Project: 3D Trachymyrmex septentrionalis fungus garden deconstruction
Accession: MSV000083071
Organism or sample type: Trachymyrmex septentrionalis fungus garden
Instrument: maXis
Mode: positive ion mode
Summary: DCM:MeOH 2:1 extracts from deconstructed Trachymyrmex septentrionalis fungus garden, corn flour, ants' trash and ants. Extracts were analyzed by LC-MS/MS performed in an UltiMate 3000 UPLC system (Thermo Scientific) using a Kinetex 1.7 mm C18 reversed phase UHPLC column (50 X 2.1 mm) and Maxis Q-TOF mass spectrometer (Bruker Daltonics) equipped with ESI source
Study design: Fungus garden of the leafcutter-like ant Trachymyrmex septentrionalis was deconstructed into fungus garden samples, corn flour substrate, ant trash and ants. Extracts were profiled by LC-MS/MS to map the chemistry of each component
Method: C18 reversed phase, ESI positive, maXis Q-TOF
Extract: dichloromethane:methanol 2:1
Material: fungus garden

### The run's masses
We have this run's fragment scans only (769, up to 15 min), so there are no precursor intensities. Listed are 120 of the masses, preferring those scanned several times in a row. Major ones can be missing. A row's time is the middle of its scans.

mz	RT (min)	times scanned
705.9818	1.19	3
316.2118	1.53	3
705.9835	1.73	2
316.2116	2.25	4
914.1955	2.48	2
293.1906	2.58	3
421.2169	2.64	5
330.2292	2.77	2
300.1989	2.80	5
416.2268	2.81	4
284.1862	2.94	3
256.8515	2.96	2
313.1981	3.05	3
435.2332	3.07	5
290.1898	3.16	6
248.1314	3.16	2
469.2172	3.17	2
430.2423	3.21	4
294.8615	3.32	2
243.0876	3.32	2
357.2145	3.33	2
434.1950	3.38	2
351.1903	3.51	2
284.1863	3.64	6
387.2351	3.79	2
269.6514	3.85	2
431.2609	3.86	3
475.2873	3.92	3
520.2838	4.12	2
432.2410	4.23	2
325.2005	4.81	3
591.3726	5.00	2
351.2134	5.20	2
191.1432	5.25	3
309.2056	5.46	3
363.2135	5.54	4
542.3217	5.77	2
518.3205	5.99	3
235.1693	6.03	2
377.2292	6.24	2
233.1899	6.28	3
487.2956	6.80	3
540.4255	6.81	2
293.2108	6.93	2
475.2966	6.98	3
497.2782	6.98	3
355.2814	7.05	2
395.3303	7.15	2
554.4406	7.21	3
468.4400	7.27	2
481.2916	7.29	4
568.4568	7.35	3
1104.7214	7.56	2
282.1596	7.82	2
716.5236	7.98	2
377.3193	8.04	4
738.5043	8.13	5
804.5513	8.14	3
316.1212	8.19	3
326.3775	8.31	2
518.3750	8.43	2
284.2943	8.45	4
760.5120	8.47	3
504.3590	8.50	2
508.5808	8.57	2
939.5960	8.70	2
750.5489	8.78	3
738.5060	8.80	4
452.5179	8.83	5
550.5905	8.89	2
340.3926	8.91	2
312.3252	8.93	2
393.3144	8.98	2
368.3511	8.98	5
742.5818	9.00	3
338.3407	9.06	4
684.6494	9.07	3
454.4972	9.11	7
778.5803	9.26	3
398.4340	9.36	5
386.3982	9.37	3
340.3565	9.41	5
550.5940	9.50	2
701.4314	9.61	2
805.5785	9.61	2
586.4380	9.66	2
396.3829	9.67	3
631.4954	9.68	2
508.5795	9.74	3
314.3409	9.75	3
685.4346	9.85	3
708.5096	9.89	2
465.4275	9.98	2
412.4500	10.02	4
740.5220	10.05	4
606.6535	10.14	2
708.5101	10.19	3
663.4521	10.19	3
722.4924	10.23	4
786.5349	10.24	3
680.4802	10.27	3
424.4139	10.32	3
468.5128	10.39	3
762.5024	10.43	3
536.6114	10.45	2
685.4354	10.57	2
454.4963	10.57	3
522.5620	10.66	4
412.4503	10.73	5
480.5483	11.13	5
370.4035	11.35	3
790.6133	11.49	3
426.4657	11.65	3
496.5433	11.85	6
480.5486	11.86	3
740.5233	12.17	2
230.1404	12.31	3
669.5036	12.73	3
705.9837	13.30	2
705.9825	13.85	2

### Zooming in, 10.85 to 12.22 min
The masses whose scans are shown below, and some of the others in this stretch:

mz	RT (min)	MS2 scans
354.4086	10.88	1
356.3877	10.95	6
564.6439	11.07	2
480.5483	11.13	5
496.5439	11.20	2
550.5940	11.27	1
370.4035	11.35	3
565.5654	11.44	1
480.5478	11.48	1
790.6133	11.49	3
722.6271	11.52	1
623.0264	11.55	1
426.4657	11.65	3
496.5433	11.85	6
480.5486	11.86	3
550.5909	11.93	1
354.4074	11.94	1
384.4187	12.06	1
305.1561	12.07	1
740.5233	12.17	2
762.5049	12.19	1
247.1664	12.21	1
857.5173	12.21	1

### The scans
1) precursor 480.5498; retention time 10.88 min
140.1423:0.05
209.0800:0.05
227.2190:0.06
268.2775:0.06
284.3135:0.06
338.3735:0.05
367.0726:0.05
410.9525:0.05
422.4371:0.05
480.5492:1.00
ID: Tentative composition C33H70N+.

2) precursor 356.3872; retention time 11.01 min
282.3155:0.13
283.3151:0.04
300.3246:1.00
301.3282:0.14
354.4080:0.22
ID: Tentative composition C23H50NO+. Possibly formed in the source.

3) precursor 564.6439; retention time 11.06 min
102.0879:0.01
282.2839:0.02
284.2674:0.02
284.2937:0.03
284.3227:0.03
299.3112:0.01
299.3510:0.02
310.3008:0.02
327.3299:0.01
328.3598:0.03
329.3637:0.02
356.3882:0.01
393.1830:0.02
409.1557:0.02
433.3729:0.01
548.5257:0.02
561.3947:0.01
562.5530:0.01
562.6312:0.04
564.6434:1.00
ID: Tentative composition C39H82N+.

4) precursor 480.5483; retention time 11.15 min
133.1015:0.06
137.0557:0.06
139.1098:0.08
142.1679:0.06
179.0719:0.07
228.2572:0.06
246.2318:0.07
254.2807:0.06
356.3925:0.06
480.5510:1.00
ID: Tentative composition C33H70N+. A better scan would help confirm this.

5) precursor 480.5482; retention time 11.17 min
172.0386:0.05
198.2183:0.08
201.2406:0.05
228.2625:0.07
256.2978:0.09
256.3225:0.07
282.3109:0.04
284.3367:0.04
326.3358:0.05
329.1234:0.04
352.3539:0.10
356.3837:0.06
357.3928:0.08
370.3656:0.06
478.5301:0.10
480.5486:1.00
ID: Tentative composition C33H70N+. A better scan would help confirm this.

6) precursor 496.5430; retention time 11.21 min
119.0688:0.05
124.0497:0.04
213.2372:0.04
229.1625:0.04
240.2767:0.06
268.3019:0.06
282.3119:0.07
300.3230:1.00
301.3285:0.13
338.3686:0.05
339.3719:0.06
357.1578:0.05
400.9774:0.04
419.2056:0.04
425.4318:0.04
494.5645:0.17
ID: The ion is C33H70NO+. A better scan would help confirm this. Some main peaks are unassigned, so the spectrum may be mixed.

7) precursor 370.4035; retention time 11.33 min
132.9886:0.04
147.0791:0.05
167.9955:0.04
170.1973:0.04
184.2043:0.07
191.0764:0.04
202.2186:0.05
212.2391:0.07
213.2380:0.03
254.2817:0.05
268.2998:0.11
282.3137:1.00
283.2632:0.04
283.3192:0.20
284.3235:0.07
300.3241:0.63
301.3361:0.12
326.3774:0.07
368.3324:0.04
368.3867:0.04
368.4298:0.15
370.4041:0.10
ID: Tentative composition C24H52NO+. A better scan would help confirm this.

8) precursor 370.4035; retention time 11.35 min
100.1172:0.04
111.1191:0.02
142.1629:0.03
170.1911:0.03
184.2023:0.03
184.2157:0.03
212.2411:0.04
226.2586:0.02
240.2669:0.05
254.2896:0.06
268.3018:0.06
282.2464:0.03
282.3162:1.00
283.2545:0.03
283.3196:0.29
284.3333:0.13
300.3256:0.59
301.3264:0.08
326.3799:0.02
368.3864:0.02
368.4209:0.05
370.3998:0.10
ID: Tentative composition C24H52NO+. A better scan would help confirm this. Estimated probability 0.82.
Fragment ions:
  268.3018 C18H38N+
  282.3162 C19H40N+
  284.3333 C19H42N+
  300.3256 C19H42NO+

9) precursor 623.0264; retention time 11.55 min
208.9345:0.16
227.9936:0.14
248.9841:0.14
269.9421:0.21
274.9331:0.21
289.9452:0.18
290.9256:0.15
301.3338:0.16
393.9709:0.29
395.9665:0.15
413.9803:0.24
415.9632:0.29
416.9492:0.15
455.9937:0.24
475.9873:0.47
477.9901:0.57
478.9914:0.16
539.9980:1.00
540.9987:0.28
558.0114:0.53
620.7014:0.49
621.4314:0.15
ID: Reads as inorganic or metal-containing ion. A better scan would help confirm this. Estimated probability 0.77.

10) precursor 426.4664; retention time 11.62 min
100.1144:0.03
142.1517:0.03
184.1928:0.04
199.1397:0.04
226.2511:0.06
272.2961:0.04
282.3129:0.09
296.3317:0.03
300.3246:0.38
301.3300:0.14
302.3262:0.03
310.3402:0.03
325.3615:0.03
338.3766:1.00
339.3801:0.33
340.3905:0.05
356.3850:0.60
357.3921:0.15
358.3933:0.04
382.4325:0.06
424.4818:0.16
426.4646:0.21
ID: Tentative composition C28H60NO+. A better scan would help confirm this.

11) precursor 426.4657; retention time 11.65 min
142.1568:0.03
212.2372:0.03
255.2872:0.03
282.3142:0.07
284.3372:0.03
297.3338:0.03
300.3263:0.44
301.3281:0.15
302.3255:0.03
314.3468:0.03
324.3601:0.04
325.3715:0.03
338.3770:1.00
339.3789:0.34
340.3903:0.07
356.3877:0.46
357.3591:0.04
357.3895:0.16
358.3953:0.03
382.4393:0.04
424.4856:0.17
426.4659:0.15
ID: Tentative composition C28H60NO+. A better scan would help confirm this. Estimated probability 0.82.
Fragment ions:
  300.3263 C19H42NO+
  338.3770 C23H48N+
  356.3877 C23H50NO+
  426.4659 precursor

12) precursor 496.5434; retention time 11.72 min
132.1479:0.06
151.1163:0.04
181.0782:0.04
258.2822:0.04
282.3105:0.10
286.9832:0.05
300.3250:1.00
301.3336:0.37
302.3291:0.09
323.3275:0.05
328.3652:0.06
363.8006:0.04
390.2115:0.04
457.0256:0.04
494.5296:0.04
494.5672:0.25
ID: The ion is C33H70NO+. A better scan would help confirm this.

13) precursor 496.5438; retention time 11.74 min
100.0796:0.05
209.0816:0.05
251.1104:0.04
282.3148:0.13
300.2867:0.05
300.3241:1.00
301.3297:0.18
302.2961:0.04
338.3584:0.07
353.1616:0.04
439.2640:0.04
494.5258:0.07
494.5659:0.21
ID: The ion is C33H70NO+. A better scan would help confirm this.

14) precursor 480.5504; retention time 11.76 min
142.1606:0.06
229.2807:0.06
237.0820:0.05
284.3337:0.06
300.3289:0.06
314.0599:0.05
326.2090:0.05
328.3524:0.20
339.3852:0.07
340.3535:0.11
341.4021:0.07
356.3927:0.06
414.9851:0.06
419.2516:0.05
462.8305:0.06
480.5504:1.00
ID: Tentative composition C33H70N+. A better scan would help confirm this.

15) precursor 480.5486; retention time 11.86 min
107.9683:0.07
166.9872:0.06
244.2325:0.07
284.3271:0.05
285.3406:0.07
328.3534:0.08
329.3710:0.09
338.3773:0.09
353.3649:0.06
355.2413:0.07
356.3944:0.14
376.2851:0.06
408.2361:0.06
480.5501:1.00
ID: Tentative composition C33H70N+. A better scan would help confirm this.

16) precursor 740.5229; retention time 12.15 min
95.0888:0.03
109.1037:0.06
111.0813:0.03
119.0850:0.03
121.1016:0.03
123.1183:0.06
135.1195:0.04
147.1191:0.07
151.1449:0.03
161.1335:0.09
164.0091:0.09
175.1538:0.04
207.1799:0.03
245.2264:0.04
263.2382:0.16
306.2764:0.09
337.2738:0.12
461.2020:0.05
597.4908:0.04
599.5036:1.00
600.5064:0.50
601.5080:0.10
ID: PE 36:4, C41H74NO8P, [M+H]+; phosphatidylethanolamine by its class-specific fragments.
Fragment ions:
  123.1183 C9H15+
  161.1335 C12H17+
  245.2264 C18H29+
  263.2382 C18H31O+
  337.2738 C21H37O3+
  599.5036 C39H67O4+

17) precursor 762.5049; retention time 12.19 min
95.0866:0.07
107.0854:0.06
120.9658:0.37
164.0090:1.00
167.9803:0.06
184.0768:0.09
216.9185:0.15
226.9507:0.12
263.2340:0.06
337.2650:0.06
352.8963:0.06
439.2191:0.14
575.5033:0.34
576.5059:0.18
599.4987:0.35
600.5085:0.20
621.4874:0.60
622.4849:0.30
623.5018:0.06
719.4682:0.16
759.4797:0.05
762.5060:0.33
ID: Elutes with scan 16, and together they fit one molecule, C41H74NO8P, as [M+H]+ there and [M+Na]+ here. That would make the ion C41H74NNaO8P+.
Fragment ions:
  95.0866 C7H11+
  107.0854 C8H11+
  164.0090 C2H8NNaO4P+
  184.0768 C12H10NO+
  263.2340 C16H32NaO+
  621.4874 C39H66NaO4+
  719.4682 C39H69NaO8P+
  762.5060 precursor

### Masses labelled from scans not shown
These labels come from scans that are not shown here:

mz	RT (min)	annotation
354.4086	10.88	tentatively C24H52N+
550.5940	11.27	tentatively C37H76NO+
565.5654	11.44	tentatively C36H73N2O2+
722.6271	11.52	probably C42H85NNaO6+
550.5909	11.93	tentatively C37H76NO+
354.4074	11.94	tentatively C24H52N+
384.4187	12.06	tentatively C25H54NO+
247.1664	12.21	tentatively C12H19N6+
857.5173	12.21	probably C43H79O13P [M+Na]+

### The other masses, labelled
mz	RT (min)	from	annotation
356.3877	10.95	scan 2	tentatively C23H50NO+
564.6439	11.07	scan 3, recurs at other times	tentatively C39H82N+ (perhaps background, or a peak's tail)
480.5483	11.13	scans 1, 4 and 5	tentatively C33H70N+
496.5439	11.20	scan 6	probably C33H70NO+ (the spectrum may be mixed)
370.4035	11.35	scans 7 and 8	tentatively C24H52NO+
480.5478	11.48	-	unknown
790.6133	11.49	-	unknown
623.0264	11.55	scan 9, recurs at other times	probably an inorganic or metal-containing ion (perhaps background, or a peak's tail)
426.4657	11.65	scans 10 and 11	tentatively C28H60NO+
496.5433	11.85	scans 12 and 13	probably C33H70NO+
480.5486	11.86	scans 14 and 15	tentatively C33H70N+
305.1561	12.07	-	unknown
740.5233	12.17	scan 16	PE 36:4, C41H74NO8P [M+H]+
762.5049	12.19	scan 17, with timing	probably [M+Na]+ of the molecule that gives 740.5233 (PE 36:4)

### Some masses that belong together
- At 12.17 min, 2 masses probably come from one molecule, PE 36:4 (C41H74NO8P): 740.5233 [M+H]+ and 762.5049 [M+Na]+.